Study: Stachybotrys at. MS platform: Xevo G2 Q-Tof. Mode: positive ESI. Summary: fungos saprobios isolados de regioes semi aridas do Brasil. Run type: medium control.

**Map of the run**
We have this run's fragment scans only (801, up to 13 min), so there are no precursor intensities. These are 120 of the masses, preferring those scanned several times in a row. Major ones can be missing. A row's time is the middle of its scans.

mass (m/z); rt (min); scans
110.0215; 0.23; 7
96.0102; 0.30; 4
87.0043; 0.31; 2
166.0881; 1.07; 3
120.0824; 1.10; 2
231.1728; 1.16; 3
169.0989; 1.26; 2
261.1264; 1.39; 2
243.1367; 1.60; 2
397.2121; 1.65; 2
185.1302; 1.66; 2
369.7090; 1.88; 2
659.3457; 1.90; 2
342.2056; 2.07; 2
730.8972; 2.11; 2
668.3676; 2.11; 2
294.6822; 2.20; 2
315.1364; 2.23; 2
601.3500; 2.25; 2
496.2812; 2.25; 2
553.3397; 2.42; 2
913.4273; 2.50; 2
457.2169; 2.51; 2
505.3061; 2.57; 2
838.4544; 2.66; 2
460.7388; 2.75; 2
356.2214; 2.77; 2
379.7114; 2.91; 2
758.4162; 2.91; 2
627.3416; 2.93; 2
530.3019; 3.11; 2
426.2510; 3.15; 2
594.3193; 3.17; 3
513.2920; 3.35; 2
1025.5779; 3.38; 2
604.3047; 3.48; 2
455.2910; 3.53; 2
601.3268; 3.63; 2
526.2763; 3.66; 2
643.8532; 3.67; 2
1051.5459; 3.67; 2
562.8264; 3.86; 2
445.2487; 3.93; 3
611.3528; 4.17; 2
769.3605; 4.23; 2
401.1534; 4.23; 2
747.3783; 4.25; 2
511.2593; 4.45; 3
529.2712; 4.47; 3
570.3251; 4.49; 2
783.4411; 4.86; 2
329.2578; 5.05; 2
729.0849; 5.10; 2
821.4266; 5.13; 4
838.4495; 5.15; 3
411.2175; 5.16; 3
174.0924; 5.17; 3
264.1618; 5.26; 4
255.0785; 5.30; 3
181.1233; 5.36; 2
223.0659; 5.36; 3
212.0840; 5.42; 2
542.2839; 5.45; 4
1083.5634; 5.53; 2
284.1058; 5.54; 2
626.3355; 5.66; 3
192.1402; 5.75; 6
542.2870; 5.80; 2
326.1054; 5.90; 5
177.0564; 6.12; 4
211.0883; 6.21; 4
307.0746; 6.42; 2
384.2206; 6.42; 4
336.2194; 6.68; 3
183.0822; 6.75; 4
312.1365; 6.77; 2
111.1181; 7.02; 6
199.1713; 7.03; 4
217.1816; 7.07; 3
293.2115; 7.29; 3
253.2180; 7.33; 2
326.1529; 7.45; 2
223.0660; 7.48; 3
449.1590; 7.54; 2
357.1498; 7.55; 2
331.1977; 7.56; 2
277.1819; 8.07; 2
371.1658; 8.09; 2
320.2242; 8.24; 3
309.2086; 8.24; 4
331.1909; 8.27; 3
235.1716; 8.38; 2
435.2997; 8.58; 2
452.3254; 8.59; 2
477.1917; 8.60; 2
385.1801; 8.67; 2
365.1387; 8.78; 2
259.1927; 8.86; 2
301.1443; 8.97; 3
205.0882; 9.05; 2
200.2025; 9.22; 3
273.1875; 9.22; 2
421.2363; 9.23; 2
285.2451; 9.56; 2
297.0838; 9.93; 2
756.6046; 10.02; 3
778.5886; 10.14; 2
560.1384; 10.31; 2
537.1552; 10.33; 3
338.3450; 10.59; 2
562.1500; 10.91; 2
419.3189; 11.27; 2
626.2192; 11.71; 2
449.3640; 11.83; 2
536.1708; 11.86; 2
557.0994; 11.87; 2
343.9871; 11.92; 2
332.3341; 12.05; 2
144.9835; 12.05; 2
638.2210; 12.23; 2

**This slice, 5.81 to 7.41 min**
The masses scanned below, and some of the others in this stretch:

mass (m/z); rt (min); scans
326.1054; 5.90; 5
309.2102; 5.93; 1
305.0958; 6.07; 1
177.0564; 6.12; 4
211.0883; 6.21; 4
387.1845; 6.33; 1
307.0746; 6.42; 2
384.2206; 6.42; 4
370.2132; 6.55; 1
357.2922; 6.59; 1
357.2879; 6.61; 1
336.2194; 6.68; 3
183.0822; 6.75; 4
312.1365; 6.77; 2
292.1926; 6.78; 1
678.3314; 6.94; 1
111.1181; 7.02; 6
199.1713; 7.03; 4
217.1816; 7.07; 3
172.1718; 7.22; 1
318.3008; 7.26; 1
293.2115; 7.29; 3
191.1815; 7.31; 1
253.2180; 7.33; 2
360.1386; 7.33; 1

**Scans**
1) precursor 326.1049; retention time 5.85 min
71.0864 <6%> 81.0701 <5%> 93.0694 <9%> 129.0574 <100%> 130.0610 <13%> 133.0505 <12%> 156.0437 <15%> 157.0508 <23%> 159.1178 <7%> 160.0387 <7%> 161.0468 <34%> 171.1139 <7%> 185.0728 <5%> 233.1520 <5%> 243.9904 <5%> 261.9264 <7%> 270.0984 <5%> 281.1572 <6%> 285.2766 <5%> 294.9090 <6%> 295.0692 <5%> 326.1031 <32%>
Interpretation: Small ions: 159.1178 C12H15+, 93.0694 C7H9+, 71.0864 C5H11+.

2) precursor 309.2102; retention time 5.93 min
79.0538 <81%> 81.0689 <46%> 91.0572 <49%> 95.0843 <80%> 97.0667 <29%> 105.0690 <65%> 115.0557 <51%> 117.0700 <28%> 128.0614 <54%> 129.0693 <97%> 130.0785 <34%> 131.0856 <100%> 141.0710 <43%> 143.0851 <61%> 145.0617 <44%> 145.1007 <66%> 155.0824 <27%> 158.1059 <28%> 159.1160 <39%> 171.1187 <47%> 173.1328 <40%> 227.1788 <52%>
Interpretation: Best ion formula, uncertain: C18H29O4+. (p = 0.63).
Assigned peaks: 227.1788 = C17H23+; 173.1328 = C13H17+; 159.1160 = C12H15+; 145.1007 = C11H13+; 143.0851 = C11H11+; 131.0856 = C10H11+; 130.0785 = C10H10+•; 129.0693 = C10H9+; 128.0614 = C10H8+•; 117.0700 = C9H9+; 105.0690 = C8H9+; 95.0843 = C7H11+; 81.0689 = C6H9+; 79.0538 = C6H7+

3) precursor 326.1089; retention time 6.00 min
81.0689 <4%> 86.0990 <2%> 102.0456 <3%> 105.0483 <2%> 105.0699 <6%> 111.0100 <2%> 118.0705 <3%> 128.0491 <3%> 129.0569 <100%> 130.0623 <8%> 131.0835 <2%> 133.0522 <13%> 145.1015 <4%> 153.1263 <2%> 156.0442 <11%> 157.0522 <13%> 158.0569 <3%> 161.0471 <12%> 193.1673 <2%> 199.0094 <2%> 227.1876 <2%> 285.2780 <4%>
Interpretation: Small ions: 105.0699 C8H9+. Candidate ion formulas, none certain: C15H20NO5S+ 0.28.

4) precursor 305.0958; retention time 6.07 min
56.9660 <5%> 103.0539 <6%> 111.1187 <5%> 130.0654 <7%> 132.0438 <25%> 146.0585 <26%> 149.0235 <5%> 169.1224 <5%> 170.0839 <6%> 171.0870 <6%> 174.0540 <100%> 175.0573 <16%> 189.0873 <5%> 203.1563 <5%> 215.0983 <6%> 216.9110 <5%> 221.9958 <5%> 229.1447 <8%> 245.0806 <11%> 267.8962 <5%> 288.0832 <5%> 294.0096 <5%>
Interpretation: Small ions: 171.0870 C6H11N4O2+, 130.0654 C9H8N+, 103.0539 C8H7+.

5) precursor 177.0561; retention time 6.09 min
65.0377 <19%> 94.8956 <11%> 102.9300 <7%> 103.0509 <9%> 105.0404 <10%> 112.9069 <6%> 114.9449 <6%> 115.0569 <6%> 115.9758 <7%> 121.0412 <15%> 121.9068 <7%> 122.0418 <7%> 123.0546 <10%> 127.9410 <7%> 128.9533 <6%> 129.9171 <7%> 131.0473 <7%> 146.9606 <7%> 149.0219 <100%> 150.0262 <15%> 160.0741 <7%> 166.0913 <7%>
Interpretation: Ion C10H9O3+, likely [M+H]+ of C10H8O3; structure open.

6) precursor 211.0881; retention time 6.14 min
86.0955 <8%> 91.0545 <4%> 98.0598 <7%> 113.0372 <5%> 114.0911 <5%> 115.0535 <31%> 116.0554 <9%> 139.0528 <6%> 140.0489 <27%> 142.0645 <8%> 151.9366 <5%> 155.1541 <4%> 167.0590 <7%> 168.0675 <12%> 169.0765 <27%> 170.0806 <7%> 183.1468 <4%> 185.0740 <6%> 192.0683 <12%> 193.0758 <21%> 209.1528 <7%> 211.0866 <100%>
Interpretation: Tentatively 1-acetyl beta carboline, CC(=O)c1nccc2c1[nH]c1ccccc12 or a related isomer (C13H10N2O, [M+H]+). (p = 0.55).
Possible structures for C13H10N2O [M+H]+ (probability): 1-acetyl beta carboline, CC(=O)c1nccc2c1[nH]c1ccccc12, p=45%; 1-(1H-perimidin-2-yl)ethanone, CC(=O)C1=Nc2cccc3cccc(c23)N1, p=6%; 1-(9H-pyrido[3,4-b]indol-4-yl)ethanone, CC(=O)c1cncc2[nH]c3ccccc3c12, p=3%; not listed, p=46%
Assigned peaks: 211.0866 = precursor; 193.0758 = C13H9N2+; 192.0683 = C13H8N2+•; 169.0765 = C11H9N2+; 168.0675 = C11H8N2+•; 142.0645 = C10H8N+; 140.0489 = C10H6N+; 115.0535 = C9H7+; 91.0545 = C7H7+

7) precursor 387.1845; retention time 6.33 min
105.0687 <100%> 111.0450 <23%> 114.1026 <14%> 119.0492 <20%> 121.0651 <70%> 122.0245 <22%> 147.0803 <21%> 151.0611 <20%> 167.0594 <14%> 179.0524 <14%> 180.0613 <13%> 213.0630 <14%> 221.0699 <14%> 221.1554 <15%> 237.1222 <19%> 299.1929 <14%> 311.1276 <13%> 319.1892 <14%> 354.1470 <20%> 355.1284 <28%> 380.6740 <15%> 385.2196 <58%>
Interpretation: Ion C22H27O6+, likely [M+H]+ of C22H26O6; structure open.

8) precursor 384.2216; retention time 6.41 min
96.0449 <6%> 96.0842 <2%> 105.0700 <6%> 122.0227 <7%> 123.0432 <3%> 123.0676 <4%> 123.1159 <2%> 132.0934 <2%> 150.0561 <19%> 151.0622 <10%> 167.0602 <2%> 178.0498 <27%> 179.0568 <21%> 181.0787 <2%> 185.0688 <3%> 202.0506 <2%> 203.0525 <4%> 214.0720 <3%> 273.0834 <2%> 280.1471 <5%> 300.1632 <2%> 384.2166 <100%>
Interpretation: Ion C23H30NO4+, likely [M+H]+ of C23H29NO4; structure open. (p = 0.92).
Possible structures for C23H29NO4 [M+H]+ (probability): Chartarlactam E, CC1CCC2C(C)(C)C(=O)CCC2(C)C12Cc1c(O)cc3c(c1O2)CNC3=O, p=13%; CC1CCC2C(C)(C)C(=O)CCC23Oc2c(cc(O)c4c2CNC4=O)CC13C, p=8%; CC1CCC2C(C)(C)C3OC3CC23Oc2c(c(O)cc4c2CNC4=O)CC13C, p=6%; not listed, p=73%
Assigned peaks: 384.2166 = precursor; 280.1471 = C19H20O2+•; 202.0506 = C11H8NO3+; 179.0568 = C9H9NO3+•; 178.0498 = C9H8NO3+; 151.0622 = C8H9NO2+•; 123.1159 = C9H15+; 123.0676 = C7H9NO+•; 123.0432 = C7H7O2+; 122.0227 = C6H4NO2+; 105.0700 = C8H9+; 96.0449 = C5H6NO+

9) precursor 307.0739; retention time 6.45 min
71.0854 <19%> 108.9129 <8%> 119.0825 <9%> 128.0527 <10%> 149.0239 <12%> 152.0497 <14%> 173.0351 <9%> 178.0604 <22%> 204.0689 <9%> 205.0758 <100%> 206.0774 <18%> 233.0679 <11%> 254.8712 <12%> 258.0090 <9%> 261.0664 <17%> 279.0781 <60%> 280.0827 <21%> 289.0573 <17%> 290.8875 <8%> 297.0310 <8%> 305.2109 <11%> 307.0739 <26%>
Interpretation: Ion C17H11N2O4+, likely [M+H]+ of C17H10N2O4; structure open. (p = 0.81).
Possible structures for C17H10N2O4 [M+H]+ (probability): 2,3-bis(furan-2-yl)quinoxaline-6-carboxylic acid, O=C(O)c1ccc2nc(-c3ccco3)c(-c3ccco3)nc2c1, p=38%; O=C(O)c1nn(-c2ccc3ccccc3c2)c2occc2c1=O, p=6%; O=C(O)c1cccn2cc(-c3cc4ccccc4oc3=O)nc12 (in silico), p=3%; not listed, p=53%
Assigned peaks: 307.0739 = precursor; 279.0781 = C16H11N2O3+; 261.0664 = C16H9N2O2+; 205.0758 = C14H9N2+; 173.0351 = C9H5N2O2+; 152.0497 = C11H6N+; 149.0239 = C8H5O3+

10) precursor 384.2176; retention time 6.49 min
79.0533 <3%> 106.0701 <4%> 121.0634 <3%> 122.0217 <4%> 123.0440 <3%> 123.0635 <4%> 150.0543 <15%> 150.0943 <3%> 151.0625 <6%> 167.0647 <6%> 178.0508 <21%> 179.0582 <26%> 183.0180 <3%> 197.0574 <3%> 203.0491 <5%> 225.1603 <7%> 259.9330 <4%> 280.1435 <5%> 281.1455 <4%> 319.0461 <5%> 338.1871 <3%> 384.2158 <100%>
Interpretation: Ion C23H30NO4+, likely [M+H]+ of C23H29NO4; structure open. A better scan would help confirm this. (p = 0.74).
Possible structures for C23H29NO4 [M+H]+ (probability): CC1CCC2C(C)(C)C(=O)CCC23Oc2c(cc(O)c4c2CNC4=O)CC13C, p=6%; Chartarlactam E, CC1CCC2C(C)(C)C(=O)CCC2(C)C12Cc1c(O)cc3c(c1O2)CNC3=O, p=5%; CC1CCC2C(C)(C)C3OC3CC23Oc2c(c(O)cc4c2CNC4=O)CC13C, p=3%; not listed, p=86%
Assigned peaks: 384.2158 = precursor; 338.1871 = C22H26O3+•; 179.0582 = C9H9NO3+•; 178.0508 = C9H8NO3+; 151.0625 = C8H9NO2+•; 150.0543 = C8H8NO2+; 123.0440 = C7H7O2+; 79.0533 = C6H7+

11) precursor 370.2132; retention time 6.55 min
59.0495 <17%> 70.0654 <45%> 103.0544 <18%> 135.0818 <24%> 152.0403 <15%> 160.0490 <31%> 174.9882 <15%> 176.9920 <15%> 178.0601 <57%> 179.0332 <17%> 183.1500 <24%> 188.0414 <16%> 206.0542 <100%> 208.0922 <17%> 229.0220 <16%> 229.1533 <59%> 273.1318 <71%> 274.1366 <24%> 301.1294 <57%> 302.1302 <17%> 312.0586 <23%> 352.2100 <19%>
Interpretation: Small ions: 103.0544 C8H7+, 70.0654 C4H8N+, 59.0495 C3H7O+.

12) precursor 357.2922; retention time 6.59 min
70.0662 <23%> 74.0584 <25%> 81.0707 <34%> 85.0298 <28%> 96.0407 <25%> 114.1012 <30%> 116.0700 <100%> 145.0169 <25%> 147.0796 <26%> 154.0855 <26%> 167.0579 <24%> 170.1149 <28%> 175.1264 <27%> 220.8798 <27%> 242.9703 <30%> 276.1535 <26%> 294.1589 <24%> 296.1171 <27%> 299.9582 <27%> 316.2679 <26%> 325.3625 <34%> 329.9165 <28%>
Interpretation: Small ions: 116.0700 C5H10NO2+, 81.0707 C6H9+, 70.0662 C4H8N+.

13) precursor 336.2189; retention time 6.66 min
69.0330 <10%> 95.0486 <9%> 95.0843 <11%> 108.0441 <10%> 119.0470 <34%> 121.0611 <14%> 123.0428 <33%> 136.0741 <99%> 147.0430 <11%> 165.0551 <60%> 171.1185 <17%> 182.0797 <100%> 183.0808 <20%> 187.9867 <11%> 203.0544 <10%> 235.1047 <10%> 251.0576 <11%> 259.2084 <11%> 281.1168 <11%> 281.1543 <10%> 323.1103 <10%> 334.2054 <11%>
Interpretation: Composition C19H30NO4+; not identified further. A better scan would help confirm this.

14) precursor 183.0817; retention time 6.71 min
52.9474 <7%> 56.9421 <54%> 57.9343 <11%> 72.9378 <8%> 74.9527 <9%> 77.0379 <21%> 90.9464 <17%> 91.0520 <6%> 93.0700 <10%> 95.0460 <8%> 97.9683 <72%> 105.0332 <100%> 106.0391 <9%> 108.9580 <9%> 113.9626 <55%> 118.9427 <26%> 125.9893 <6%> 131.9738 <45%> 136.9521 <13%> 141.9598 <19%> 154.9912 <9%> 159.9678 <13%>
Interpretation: [M+H]+ of C13H10O; best candidate, uncertain: Benzophenone, O=C(c1ccccc1)c1ccccc1. Much of the strong signal is not assigned to this ion.

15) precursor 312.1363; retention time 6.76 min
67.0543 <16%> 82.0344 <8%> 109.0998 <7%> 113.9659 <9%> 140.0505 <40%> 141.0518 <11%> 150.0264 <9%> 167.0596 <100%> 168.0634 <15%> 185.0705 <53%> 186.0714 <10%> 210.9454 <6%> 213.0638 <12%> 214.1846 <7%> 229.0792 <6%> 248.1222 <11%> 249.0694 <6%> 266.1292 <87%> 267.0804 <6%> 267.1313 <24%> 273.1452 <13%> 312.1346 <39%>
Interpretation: Ion C17H18N3O3+, likely [M+H]+ of C17H17N3O3; structure open. (p = 0.98).
Possible structures for C17H17N3O3 [M+H]+ (probability): CC(C)C(NC(=O)c1cc2c(cn1)[nH]c1ccccc12)C(=O)O, p=15%; not listed, p=85%
Assigned peaks: 312.1346 = precursor; 266.1292 = C16H16N3O+; 185.0705 = C11H9N2O+; 167.0596 = C11H7N2+; 67.0543 = C5H7+

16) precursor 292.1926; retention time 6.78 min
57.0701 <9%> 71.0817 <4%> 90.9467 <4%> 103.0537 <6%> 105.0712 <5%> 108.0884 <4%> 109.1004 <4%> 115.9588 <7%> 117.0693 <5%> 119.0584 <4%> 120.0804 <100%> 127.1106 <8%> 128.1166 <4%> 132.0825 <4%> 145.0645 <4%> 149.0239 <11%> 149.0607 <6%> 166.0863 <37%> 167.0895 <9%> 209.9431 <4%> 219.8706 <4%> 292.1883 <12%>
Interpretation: [M+H]+ of C17H25NO3; probably Phe-C8:0, CCCCCCCC(=O)NC(Cc1ccccc1)C(=O)O or a near isomer. (p = 0.75). Class: Carboxylic acids and derivatives.
Possible structures for C17H25NO3 [M+H]+ (probability): Phe-C8:0, CCCCCCCC(=O)NC(Cc1ccccc1)C(=O)O, p=32%; 2-(5,5-dimethylhexanoylamino)-3-phenylpropanoic acid, CC(C)(C)CCCC(=O)NC(Cc1ccccc1)C(=O)O, p=6%; 2-[(3-ethyl-4-methylpentanoyl)amino]-3-phenylpropanoic acid, CCC(CC(=O)NC(Cc1ccccc1)C(=O)O)C(C)C, p=4%; CC(C)CCCCC(=O)NC(Cc1ccccc1)C(=O)O (in silico), p=3%; not listed, p=55%
Assigned peaks: 292.1883 = precursor; 166.0863 = C9H12NO2+; 149.0607 = C9H9O2+; 149.0239 = C8H5O3+; 127.1106 = C8H15O+; 120.0804 = C8H10N+; 117.0693 = C9H9+; 103.0537 = C8H7+; 57.0701 = C4H9+

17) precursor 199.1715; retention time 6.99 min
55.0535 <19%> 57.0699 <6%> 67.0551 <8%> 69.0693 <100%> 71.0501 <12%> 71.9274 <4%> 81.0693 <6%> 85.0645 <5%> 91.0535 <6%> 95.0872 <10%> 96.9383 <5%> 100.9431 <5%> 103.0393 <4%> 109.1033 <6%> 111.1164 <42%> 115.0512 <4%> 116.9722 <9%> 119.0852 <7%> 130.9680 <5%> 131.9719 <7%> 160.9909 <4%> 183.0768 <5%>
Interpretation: Composition C12H23O2+; not identified further. (p = 0.99).
Possible structures for C12H22O2 [M+H]+ (probability): 5-Dodecanolide, CCCCCCCC1CCCC(=O)O1, p=6%; Citronellyl acetate, CC(=O)OCCC(C)CCC=C(C)C, p=4%; not listed, p=90%
Assigned peaks: 119.0852 = C9H11+; 111.1164 = C8H15+; 91.0535 = C7H7+; 85.0645 = C5H9O+; 81.0693 = C6H9+; 71.0501 = C4H7O+; 69.0693 = C5H9+; 67.0551 = C5H7+; 57.0699 = C4H9+; 55.0535 = C4H7+

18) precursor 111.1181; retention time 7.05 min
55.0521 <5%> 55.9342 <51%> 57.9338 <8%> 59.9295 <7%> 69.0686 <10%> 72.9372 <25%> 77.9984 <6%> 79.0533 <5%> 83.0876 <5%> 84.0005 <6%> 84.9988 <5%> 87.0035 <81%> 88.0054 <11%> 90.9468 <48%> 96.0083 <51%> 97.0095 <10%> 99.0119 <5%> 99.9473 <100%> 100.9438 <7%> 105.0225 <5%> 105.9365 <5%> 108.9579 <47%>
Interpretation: Best ion formula, uncertain: C8H15+. This spectrum alone may not be enough to confirm it. Much of the strong signal is not assigned to this ion.

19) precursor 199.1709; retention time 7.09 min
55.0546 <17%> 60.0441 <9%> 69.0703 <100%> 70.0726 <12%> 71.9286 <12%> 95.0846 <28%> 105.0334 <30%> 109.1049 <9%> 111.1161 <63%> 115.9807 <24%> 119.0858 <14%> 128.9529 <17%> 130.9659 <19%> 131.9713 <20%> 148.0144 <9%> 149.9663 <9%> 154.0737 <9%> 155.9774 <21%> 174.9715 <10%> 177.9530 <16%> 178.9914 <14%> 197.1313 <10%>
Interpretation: Ion C12H23O2+, likely [M+H]+ of C12H22O2; structure open. (p = 0.90).
Assigned peaks: 119.0858 = C9H11+; 111.1161 = C8H15+; 95.0846 = C7H11+; 69.0703 = C5H9+; 55.0546 = C4H7+

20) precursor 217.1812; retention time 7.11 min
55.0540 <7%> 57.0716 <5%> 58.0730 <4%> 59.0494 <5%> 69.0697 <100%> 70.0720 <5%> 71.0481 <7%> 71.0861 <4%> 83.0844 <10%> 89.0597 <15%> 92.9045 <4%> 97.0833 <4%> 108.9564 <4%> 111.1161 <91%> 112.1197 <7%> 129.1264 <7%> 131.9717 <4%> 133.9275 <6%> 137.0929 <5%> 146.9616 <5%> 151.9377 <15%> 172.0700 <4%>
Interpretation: Ion C12H25O3+, likely [M+H]+ of C12H24O3; structure open. (p = 0.89).
Possible structures for C12H24O3 [M+H]+ (probability): CC(C)C(=O)OCC(C)(C)C(O)C(C)C, p=28%; (1-hydroxy-2,2,4-trimethylpentan-3-yl) 2-methylpropanoate, CC(C)C(=O)OC(C(C)C)C(C)(C)CO, p=7%; 3-hydroxy-2,4,4-trimethylpentyl 2-methylpropanoate, CC(C)C(=O)OCC(C)C(O)C(C)(C)C, p=3%; CC(C)C(=O)OC(C(C)CO)C(C)(C)C, p=3%; not listed, p=59%
Assigned peaks: 129.1264 = C8H17O+; 111.1161 = C8H15+; 83.0844 = C6H11+; 71.0861 = C5H11+; 71.0481 = C4H7O+; 69.0697 = C5H9+; 59.0494 = C3H7O+; 55.0540 = C4H7+

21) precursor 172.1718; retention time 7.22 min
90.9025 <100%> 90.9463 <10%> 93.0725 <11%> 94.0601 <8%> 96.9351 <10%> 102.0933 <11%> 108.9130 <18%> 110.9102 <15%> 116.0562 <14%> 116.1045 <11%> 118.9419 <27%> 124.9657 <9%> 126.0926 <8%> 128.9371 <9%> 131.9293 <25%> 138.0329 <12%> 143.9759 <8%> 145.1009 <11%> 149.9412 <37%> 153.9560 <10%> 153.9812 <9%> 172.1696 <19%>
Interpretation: Best ion formula, uncertain: C10H22NO+. This spectrum alone may not be enough to confirm it. Much of the strong signal is not assigned to this ion.

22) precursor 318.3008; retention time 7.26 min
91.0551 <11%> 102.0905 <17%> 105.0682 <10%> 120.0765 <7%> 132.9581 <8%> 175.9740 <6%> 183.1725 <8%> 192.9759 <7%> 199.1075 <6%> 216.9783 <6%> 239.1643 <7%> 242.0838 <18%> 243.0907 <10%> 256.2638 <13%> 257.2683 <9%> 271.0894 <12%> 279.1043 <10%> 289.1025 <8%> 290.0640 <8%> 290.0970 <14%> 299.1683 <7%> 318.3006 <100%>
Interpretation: Best ion formula, uncertain: C18H40NO3+. A better scan would help confirm this.

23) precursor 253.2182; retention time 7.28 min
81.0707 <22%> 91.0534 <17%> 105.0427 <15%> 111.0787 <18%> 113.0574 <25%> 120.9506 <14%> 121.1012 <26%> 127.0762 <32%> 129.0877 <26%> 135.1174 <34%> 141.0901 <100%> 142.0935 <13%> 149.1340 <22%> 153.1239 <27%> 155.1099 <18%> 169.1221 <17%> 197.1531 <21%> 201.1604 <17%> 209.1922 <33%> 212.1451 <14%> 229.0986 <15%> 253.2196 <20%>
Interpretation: Composition C16H29O2+; not identified further.

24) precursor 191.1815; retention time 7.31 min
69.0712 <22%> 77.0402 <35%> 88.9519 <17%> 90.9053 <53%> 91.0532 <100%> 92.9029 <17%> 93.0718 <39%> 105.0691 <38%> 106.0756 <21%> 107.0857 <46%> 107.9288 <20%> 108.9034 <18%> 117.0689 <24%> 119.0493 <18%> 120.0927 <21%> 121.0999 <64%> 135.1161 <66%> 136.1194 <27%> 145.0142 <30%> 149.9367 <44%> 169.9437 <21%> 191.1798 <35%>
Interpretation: Composition C14H23+; not identified further. Much of the strong signal is not assigned to this ion.

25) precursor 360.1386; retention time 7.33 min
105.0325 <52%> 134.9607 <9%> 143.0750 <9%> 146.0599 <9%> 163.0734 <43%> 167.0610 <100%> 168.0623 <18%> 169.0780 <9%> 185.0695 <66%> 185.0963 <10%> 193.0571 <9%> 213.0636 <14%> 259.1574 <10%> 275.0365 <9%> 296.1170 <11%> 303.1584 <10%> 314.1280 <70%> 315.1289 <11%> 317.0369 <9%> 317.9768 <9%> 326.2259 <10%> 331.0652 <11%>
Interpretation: Best ion formula, uncertain: C21H18N3O3+. (p = 0.60).
Possible structures for C21H17N3O3 [M+H]+ (probability): O=C(NC(Cc1ccccc1)C(=O)O)c1nccc2c1[nH]c1ccccc12, p=19%; not listed, p=81%
Assigned peaks: 314.1280 = C20H16N3O+; 296.1170 = C20H14N3+; 185.0963 = C13H13O+; 185.0695 = C11H9N2O+; 167.0610 = C11H7N2+; 163.0734 = C8H9N3O+•; 146.0599 = C9H8NO+; 105.0325 = C7H5O+

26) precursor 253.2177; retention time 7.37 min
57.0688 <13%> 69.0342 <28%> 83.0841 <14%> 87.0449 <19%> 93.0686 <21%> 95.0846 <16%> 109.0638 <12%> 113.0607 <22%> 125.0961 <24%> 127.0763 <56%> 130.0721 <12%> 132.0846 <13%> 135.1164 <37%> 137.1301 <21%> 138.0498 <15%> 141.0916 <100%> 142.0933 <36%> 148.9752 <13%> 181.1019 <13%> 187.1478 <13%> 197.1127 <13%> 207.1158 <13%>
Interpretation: Best ion formula, uncertain: C16H29O2+. (p = 0.75).
Possible structures for C16H28O2 [M+H]+ (probability): Geranyl 2-ethylbutyrate, CCC(CC)C(=O)OCC=C(C)CCC=C(C)C, p=10%; 3,7-Dimethyl-2,6-octadienyl hexanoate, CCCCCC(=O)OCC=C(C)CCC=C(C)C, p=8%; CC1=CC(C)C(C)(C2OC(C)CC(C)(C)O2)CC1, p=5%; not listed, p=77%
Assigned peaks: 187.1478 = C14H19+; 141.0916 = C8H13O2+; 135.1164 = C10H15+; 127.0763 = C7H11O2+; 125.0961 = C8H13O+; 113.0607 = C6H9O2+; 109.0638 = C7H9O+; 95.0846 = C7H11+; 87.0449 = C4H7O2+; 69.0342 = C4H5O+; 57.0688 = C4H9+

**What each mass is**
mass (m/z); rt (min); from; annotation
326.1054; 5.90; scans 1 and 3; no label
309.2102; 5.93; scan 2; tentatively C18H29O4+
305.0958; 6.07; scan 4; no label
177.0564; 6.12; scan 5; probably C10H8O3 [M+H]+
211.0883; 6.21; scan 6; tentatively 1-acetyl beta carboline or an isomer, C13H10N2O [M+H]+
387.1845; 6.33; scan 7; probably C22H26O6 [M+H]+
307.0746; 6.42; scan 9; probably C17H10N2O4 [M+H]+
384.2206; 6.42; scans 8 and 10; probably C23H29NO4 [M+H]+
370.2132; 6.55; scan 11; no label
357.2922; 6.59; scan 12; no label
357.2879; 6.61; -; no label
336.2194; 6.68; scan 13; probably C19H30NO4+
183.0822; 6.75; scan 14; tentatively Benzophenone, C13H10O [M+H]+ (the spectrum may be mixed), usually a lab contaminant
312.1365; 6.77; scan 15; probably C17H17N3O3 [M+H]+
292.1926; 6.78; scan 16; likely Phe-C8:0 or an isomer, C17H25NO3 [M+H]+
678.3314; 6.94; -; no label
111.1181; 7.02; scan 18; tentatively C8H15+ (the spectrum may be mixed)
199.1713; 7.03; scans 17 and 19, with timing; probably [M+H-H2O]+ of the molecule that gives 217.1816 (C12H24O3)
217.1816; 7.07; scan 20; probably C12H24O3 [M+H]+
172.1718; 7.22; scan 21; tentatively C10H22NO+ (the spectrum may be mixed)
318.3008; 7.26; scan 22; tentatively C18H40NO3+
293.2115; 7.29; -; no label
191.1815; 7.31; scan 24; probably C14H23+ (the spectrum may be mixed)
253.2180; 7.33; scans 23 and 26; probably C16H29O2+
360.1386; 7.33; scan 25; tentatively C21H18N3O3+

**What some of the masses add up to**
- At 7.07 min, 2 masses probably come from one molecule, C12H24O3: 217.1816 [M+H]+ and 199.1713 [M+H-H2O]+.